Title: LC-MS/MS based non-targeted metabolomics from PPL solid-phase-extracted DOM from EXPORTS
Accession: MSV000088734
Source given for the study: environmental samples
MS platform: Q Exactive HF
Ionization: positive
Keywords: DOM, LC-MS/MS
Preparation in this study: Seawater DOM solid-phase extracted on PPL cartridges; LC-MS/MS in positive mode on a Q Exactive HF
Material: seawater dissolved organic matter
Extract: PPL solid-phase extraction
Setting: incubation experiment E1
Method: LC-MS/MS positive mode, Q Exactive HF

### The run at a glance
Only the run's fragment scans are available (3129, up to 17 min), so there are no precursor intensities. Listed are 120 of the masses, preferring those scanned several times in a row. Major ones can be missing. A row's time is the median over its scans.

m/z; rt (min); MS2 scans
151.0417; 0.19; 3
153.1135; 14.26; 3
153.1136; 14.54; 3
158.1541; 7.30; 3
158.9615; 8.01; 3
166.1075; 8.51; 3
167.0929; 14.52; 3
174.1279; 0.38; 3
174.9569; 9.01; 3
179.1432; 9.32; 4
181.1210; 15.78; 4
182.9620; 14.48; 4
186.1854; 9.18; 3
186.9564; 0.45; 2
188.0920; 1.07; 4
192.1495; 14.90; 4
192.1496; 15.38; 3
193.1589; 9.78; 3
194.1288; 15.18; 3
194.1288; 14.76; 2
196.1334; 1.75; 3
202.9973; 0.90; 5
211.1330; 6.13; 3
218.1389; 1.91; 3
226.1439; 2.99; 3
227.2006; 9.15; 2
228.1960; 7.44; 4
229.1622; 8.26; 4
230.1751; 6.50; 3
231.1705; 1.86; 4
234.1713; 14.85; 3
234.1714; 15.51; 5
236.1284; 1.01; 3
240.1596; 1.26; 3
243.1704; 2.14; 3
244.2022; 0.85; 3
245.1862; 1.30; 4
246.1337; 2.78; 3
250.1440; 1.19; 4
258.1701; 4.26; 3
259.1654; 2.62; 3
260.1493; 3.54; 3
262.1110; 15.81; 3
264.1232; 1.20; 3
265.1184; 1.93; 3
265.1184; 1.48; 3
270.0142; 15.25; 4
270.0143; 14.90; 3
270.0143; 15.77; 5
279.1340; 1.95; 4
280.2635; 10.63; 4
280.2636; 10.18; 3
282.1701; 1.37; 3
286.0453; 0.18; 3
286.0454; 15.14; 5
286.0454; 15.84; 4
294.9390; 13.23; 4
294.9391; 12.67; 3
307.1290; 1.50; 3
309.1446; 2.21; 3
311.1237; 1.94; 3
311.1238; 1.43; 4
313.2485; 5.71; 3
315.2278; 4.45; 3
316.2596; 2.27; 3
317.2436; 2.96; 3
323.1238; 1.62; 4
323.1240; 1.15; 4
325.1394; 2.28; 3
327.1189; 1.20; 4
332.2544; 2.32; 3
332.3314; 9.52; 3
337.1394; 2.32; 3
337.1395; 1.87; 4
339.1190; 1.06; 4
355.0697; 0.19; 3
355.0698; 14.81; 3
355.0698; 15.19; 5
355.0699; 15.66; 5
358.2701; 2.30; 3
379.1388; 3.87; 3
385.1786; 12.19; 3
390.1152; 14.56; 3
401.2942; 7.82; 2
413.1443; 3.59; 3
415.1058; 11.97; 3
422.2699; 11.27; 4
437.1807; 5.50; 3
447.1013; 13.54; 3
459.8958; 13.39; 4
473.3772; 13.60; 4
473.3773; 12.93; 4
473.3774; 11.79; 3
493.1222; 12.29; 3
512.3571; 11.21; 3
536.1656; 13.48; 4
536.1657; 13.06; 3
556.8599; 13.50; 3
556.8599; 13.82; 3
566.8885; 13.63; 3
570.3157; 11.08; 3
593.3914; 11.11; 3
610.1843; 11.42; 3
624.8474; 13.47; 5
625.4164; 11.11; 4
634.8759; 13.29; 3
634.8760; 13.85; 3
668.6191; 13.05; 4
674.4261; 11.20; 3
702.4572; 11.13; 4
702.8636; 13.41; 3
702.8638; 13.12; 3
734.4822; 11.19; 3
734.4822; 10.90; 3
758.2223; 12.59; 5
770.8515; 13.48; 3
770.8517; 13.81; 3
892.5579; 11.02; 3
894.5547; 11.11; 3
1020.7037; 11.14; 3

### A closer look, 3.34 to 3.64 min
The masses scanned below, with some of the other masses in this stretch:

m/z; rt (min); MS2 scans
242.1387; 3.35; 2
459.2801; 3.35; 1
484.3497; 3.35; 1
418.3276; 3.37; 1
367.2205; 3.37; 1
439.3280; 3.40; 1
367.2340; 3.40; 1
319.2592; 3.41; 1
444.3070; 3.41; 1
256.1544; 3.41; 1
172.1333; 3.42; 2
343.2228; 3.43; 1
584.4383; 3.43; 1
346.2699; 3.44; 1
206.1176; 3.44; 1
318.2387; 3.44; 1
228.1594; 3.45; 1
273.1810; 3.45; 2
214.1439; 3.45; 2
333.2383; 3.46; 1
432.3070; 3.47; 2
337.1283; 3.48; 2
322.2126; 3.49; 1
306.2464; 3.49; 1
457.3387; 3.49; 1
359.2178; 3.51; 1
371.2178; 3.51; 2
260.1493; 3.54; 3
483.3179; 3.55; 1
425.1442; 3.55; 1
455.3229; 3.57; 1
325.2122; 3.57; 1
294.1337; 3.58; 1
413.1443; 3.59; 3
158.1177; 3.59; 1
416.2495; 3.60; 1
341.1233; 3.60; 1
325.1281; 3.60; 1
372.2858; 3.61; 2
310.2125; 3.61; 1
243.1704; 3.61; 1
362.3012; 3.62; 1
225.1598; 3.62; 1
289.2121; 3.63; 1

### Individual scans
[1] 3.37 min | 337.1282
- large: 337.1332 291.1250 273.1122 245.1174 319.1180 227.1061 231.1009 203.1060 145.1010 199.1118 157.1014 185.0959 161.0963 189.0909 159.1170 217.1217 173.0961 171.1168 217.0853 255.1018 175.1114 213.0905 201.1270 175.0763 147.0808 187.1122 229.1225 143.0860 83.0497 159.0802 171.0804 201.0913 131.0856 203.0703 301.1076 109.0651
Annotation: Likely formula C17H20O7 ([M+H]+, ion C17H21O7+).
Peaks:
- 83.0497 C5H7O+
- 109.0651 C7H9O+
- 131.0856 C10H11+
- 143.0860 C11H11+
- 145.1010 C11H13+
- 147.0808 C10H11O+
- 157.1014 C12H13+
- 159.0802 C11H11O+
- 159.1170 C12H15+
- 161.0963 C11H13O+
- 171.0804 C12H11O+
- 171.1168 C13H15+
- 173.0961 C12H13O+
- 175.0763 C11H11O2+
- 175.1114 C12H15O+
- 185.0959 C13H13O+
- 187.1122 C13H15O+
- 189.0909 C12H13O2+
- 199.1118 C14H15O+
- 201.0913 C13H13O2+
- 203.0703 C12H11O3+
- 229.1225 C15H17O2+
- 245.1174 C15H17O3+ (loss of C2H4O4)
- 255.1018 C16H15O3+
- 273.1122 C16H17O4+ (loss of CH2O2 + H2O)
- 301.1076 C17H17O5+ (loss of 2 H2O)
- 319.1180 C17H19O6+ (loss of H2O)
- 337.1332 precursor

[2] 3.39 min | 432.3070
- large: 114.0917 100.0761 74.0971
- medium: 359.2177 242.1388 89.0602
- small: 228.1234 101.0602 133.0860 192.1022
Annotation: Tentative composition C21H42N3O6+. A better scan would help confirm this.
Peaks:
- 74.0971 C4H12N+
- 100.0761 C5H10NO+
- 101.0602 C5H9O2+
- 114.0917 C6H12NO+
- 192.1022 C11H14NO2+
- 228.1234 C11H18NO4+
- 242.1388 C12H20NO4+

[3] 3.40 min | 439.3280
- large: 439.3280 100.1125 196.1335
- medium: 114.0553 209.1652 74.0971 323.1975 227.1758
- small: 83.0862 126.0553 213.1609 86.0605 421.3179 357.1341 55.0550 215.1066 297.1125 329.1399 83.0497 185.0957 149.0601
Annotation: Likely formula C23H42N4O4 ([M+H]+, ion C23H43N4O4+).
Peaks:
- 55.0550 C4H7+
- 74.0971 C4H12N+
- 83.0497 C5H7O+
- 83.0862 C6H11+
- 86.0605 C4H8NO+
- 100.1125 C6H14N+
- 114.0553 C5H8NO2+
- 126.0553 C6H8NO2+
- 149.0601 C9H9O2+
- 196.1335 C11H18NO2+
- 209.1652 C12H21N2O+
- 213.1609 C11H21N2O2+
- 215.1066 C14H15O2+
- 227.1758 C12H23N2O2+
- 323.1975 C17H27N2O4+
- 421.3179 C23H41N4O3+ (loss of H2O)
- 439.3280 precursor
Possible structures for C23H42N4O4 [M+H]+ (probability):
- O=C1CCCCC(=O)NCCCCCCNC(=O)CCCC(=O)NCCCCCCN1 (in silico) 17%
- something else 83%

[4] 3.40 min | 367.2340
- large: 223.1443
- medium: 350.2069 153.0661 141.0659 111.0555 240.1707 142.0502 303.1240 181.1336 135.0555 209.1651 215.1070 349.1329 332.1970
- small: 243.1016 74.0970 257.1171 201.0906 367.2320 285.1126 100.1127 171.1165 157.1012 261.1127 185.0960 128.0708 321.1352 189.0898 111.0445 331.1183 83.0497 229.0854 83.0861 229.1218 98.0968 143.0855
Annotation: The ion is C18H31N4O4+.
Peaks:
- 74.0970 C4H12N+
- 83.0497 C5H7O+
- 83.0861 C6H11+
- 98.0968 C6H12N+
- 100.1127 C6H14N+
- 111.0445 C6H7O2+
- 111.0555 C5H7N2O+
- 128.0708 C6H10NO2+
- 135.0555 C7H7N2O+
- 141.0659 C6H9N2O2+
- 142.0502 C6H8NO3+
- 143.0855 C11H11+
- 153.0661 C7H9N2O2+
- 157.1012 C12H13+
- 171.1165 C13H15+
- 181.1336 C10H17N2O+
- 185.0960 C13H13O+
- 209.1651 C12H21N2O+
- 223.1443 C12H19N2O2+
- 240.1707 C12H22N3O2+
- 332.1970 C18H26N3O3+ (loss of H2O + NH3)
- 367.2320 precursor

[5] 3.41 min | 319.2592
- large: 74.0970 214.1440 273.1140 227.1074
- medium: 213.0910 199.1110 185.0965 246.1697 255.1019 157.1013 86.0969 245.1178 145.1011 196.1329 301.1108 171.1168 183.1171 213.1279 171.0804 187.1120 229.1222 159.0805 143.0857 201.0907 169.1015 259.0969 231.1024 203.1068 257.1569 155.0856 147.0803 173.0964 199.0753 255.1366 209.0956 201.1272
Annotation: Low-mass fragments fit 86.0969 C5H12N+, 74.0970 C4H12N+. No confident formula. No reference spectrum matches.

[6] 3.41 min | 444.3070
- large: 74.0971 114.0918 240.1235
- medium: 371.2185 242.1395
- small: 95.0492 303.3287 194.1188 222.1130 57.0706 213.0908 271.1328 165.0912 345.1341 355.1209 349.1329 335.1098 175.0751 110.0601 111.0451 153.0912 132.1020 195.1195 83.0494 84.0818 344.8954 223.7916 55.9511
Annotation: Likely formula C22H41N3O6 ([M+H]+, ion C22H42N3O6+). A better scan would help confirm this.
Peaks:
- 57.0706 C4H9+
- 74.0971 C4H12N+
- 83.0494 C5H7O+
- 84.0818 C5H10N+
- 95.0492 C6H7O+
- 110.0601 C6H8NO+
- 111.0451 C6H7O2+
- 114.0918 C6H12NO+
- 132.1020 C6H14NO2+
- 153.0912 C9H13O2+
- 165.0912 C10H13O2+
- 175.0751 C11H11O2+
- 194.1188 C11H16NO2+
- 222.1130 C12H16NO3+
- 240.1235 C12H18NO4+
- 242.1395 C12H20NO4+
- 371.2185 C18H31N2O6+ (loss of C4H11N)

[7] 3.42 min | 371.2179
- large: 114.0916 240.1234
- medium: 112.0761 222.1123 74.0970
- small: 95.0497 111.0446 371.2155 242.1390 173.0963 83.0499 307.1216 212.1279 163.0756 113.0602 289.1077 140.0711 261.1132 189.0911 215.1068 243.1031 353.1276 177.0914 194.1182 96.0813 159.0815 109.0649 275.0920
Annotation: Likely formula C18H30N2O6 ([M+H]+, ion C18H31N2O6+).
Peaks:
- 74.0970 C4H12N+
- 83.0499 C5H7O+
- 95.0497 C6H7O+
- 96.0813 C6H10N+
- 109.0649 C7H9O+
- 111.0446 C6H7O2+
- 112.0761 C6H10NO+
- 113.0602 C6H9O2+
- 114.0916 C6H12NO+
- 140.0711 C7H10NO2+
- 159.0815 C11H11O+
- 163.0756 C10H11O2+
- 173.0963 C12H13O+
- 177.0914 C11H13O2+
- 189.0911 C12H13O2+
- 194.1182 C11H16NO2+
- 212.1279 C11H18NO3+
- 222.1123 C12H16NO3+
- 240.1234 C12H18NO4+
- 242.1390 C12H20NO4+
- 243.1031 C15H15O3+
- 261.1132 C15H17O4+
- 371.2155 precursor

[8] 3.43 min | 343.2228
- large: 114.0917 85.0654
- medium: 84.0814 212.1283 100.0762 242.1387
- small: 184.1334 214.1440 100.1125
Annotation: Likely formula C17H30N2O5 ([M+H]+, ion C17H31N2O5+).
Peaks:
- 84.0814 C5H10N+
- 85.0654 C5H9O+
- 100.0762 C5H10NO+
- 100.1125 C6H14N+
- 114.0917 C6H12NO+
- 184.1334 C10H18NO2+
- 212.1283 C11H18NO3+
- 214.1440 C11H20NO3+
- 242.1387 C12H20NO4+

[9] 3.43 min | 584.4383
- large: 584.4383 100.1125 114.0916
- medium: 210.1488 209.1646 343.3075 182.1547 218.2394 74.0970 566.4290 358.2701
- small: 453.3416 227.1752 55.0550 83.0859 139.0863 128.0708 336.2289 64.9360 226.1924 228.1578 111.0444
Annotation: Likely formula C30H57N5O6 ([M+H]+, ion C30H58N5O6+). Class: Fatty Acyls.
Peaks:
- 55.0550 C4H7+
- 74.0970 C4H12N+
- 83.0859 C6H11+
- 100.1125 C6H14N+
- 111.0444 C6H7O2+
- 114.0916 C6H12NO+
- 128.0708 C6H10NO2+
- 139.0863 C7H11N2O+
- 182.1547 C11H20NO+
- 210.1488 C12H20NO2+
- 226.1924 C12H24N3O+
- 336.2289 C18H30N3O3+
- 343.3075 C18H39N4O2+
- 566.4290 C30H56N5O5+ (loss of H2O)
- 584.4383 precursor

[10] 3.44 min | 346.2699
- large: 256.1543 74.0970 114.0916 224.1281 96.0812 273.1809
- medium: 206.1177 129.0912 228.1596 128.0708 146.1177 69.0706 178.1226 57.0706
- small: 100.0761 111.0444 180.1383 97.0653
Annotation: Tentative composition C17H36N3O4+. A better scan would help confirm this.
Peaks:
- 57.0706 C4H9+
- 69.0706 C5H9+
- 74.0970 C4H12N+
- 96.0812 C6H10N+
- 97.0653 C6H9O+
- 100.0761 C5H10NO+
- 111.0444 C6H7O2+
- 114.0916 C6H12NO+
- 128.0708 C6H10NO2+
- 129.0912 C7H13O2+
- 146.1177 C7H16NO2+
- 178.1226 C11H16NO+
- 180.1383 C11H18NO+
- 228.1596 C12H22NO3+
- 273.1809 C13H25N2O4+ (loss of C4H11N)

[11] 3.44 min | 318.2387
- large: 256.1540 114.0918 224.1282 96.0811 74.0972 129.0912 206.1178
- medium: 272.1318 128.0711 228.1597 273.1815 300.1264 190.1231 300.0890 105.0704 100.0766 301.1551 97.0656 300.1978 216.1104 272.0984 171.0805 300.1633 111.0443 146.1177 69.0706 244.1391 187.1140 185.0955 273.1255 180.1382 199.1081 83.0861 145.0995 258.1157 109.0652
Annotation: Neutral losses: C2H7N to 273.1815. Low-mass fragments fit 146.1177 C7H16NO2+, 129.0912 C7H13O2+, 128.0711 C6H10NO2+, 114.0918 C6H12NO+, 111.0443 C6H7O2+, 109.0652 C7H9O+, 105.0704 C8H9+, 97.0656 C6H9O+, 96.0811 C6H10N+, 83.0861 C6H11+. No confident formula. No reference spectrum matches.

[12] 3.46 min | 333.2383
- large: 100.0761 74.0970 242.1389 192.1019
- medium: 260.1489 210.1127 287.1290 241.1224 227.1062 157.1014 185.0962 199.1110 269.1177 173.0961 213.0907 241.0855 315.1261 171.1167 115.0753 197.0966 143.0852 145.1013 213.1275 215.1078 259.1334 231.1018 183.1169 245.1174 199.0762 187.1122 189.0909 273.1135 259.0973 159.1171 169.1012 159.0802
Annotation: Tentative composition C16H33N2O5+.

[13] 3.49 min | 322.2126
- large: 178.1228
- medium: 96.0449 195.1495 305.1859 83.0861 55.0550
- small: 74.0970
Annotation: Tentative composition C17H28N3O3+.
Peaks:
- 55.0550 C4H7+
- 74.0970 C4H12N+
- 83.0861 C6H11+
- 96.0449 C5H6NO+
- 178.1228 C11H16NO+
- 195.1495 C11H19N2O+

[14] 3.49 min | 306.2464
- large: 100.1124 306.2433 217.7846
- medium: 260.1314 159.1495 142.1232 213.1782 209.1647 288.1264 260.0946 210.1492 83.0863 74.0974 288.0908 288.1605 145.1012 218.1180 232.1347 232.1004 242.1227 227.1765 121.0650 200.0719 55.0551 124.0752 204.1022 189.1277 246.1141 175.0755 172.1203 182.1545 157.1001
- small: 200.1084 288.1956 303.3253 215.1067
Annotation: Low-mass fragments fit 100.1124 C6H14N+, 83.0863 C6H11+. No confident formula. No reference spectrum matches.

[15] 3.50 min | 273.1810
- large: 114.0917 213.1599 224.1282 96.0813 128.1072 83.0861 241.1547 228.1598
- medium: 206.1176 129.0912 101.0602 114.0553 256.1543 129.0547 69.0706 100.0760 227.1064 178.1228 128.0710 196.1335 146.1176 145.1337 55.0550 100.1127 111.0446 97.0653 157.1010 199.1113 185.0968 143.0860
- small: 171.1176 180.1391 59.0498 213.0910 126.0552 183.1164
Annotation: The ion is C13H25N2O4+. A better scan would help confirm this.
Peaks:
- 55.0550 C4H7+
- 59.0498 C3H7O+
- 69.0706 C5H9+
- 83.0861 C6H11+
- 96.0813 C6H10N+
- 97.0653 C6H9O+
- 100.0760 C5H10NO+
- 100.1127 C6H14N+
- 101.0602 C5H9O2+
- 111.0446 C6H7O2+
- 114.0553 C5H8NO2+
- 114.0917 C6H12NO+
- 126.0552 C6H8NO2+
- 128.0710 C6H10NO2+
- 128.1072 C7H14NO+
- 129.0547 C6H9O3+
- 129.0912 C7H13O2+
- 143.0860 C11H11+
- 145.1337 C7H17N2O+
- 146.1176 C7H16NO2+
- 157.1010 C12H13+
- 178.1228 C11H16NO+
- 180.1391 C11H18NO+ (loss of C2H7NO3)
- 196.1335 C11H18NO2+ (loss of C2H7NO2)
- 206.1176 C12H16NO2+
- 213.1599 C11H21N2O2+ (loss of C2H4O2)
- 224.1282 C12H18NO3+
- 228.1598 C12H22NO3+ (loss of CH3NO)
- 241.1547 C12H21N2O3+ (loss of CH4O)
- 256.1543 C13H22NO4+ (loss of NH3)

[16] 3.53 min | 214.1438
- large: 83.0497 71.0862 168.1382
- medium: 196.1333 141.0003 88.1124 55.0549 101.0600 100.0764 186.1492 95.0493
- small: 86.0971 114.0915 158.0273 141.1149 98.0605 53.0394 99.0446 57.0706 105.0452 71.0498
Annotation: Likely formula C11H19NO3 ([M+H]+, ion C11H20NO3+).
Peaks:
- 53.0394 C4H5+
- 55.0549 C4H7+
- 57.0706 C4H9+
- 71.0498 C4H7O+
- 71.0862 C5H11+
- 83.0497 C5H7O+
- 86.0971 C5H12N+
- 88.1124 C5H14N+
- 95.0493 C6H7O+
- 98.0605 C5H8NO+
- 99.0446 C5H7O2+
- 100.0764 C5H10NO+
- 101.0600 C5H9O2+
- 114.0915 C6H12NO+
- 168.1382 C10H18NO+ (loss of CH2O2)
- 186.1492 C10H20NO2+ (loss of CO)
- 196.1333 C11H18NO2+ (loss of H2O)
Possible structures for C11H19NO3 [M+H]+ (probability):
- CCC(C)CNC(=O)CC=CCC(=O)O (in silico) 7%
- CCCCCNC(=O)CC=CCC(=O)O (in silico) 4%
- something else 89%

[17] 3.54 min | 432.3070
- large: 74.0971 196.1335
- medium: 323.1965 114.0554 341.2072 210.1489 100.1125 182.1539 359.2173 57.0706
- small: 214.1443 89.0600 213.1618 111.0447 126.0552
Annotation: Tentative composition C21H42N3O6+.
Peaks:
- 57.0706 C4H9+
- 74.0971 C4H12N+
- 100.1125 C6H14N+
- 111.0447 C6H7O2+
- 114.0554 C5H8NO2+
- 126.0552 C6H8NO2+
- 182.1539 C11H20NO+
- 196.1335 C11H18NO2+
- 210.1489 C12H20NO2+
- 214.1443 C11H20NO3+

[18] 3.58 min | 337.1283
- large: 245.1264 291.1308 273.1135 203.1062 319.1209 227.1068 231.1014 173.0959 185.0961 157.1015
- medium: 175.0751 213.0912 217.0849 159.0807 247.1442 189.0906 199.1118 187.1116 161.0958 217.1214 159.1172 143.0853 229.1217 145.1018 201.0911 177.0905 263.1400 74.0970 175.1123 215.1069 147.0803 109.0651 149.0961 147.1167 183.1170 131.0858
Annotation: Neutral losses: CH2O2 + H2O to 273.1135, C6H10O5 to 175.0751, C6H8O6 to 161.0958. Low-mass fragments fit 159.1172 C12H15+, 159.0807 C11H11O+, 157.1015 C12H13+, 149.0961 C10H13O+, 145.1018 C11H13+, 131.0858 C10H11+, 109.0651 C7H9O+, 74.0970 C4H12N+. No confident formula. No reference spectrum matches.

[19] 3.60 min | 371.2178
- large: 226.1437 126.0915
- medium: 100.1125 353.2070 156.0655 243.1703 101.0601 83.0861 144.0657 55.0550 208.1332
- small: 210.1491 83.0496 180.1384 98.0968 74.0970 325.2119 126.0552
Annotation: Likely formula C18H30N2O6 ([M+H]+, ion C18H31N2O6+).
Peaks:
- 55.0550 C4H7+
- 74.0970 C4H12N+
- 83.0496 C5H7O+
- 83.0861 C6H11+
- 98.0968 C6H12N+
- 100.1125 C6H14N+
- 101.0601 C5H9O2+
- 126.0552 C6H8NO2+
- 126.0915 C7H12NO+
- 144.0657 C6H10NO3+
- 156.0655 C7H10NO3+
- 180.1384 C11H18NO+
- 208.1332 C12H18NO2+
- 210.1491 C12H20NO2+
- 226.1437 C12H20NO3+
- 243.1703 C12H23N2O3+

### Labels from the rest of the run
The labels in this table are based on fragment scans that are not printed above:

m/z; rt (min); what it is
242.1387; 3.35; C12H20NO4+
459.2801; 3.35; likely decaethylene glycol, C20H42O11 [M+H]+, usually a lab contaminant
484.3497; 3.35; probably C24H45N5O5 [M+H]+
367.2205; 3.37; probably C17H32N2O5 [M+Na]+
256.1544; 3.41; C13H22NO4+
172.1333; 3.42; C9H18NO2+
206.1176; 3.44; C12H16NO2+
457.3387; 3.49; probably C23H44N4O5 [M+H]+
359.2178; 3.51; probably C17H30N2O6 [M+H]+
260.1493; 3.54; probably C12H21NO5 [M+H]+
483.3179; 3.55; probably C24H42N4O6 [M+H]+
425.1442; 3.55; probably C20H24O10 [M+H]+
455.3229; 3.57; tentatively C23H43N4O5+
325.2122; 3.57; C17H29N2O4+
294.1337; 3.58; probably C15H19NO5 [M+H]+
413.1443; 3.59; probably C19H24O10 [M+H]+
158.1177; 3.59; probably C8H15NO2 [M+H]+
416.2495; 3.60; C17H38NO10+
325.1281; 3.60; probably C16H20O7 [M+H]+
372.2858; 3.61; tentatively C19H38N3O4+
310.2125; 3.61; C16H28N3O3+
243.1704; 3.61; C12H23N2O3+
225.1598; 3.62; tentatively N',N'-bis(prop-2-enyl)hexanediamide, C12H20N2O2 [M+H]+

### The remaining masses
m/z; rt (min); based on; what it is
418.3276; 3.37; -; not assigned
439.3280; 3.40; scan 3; probably C23H42N4O4 [M+H]+
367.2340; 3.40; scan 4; C18H31N4O4+
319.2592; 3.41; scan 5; not assigned
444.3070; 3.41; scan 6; probably C22H41N3O6 [M+H]+
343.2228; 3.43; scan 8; probably C17H30N2O5 [M+H]+
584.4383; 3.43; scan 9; probably C30H57N5O6 [M+H]+
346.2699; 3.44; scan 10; tentatively C17H36N3O4+
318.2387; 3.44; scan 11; not assigned
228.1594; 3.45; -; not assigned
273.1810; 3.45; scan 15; probably C13H25N2O4+
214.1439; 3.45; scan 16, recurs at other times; probably C11H19NO3 [M+H]+ (perhaps background, or a peak's tail)
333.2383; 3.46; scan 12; tentatively C16H33N2O5+
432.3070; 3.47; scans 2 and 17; tentatively C21H42N3O6+
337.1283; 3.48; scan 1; probably C17H20O7 [M+H]+
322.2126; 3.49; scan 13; tentatively C17H28N3O3+
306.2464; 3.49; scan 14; not assigned
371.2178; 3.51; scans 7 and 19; probably C18H30N2O6 [M+H]+
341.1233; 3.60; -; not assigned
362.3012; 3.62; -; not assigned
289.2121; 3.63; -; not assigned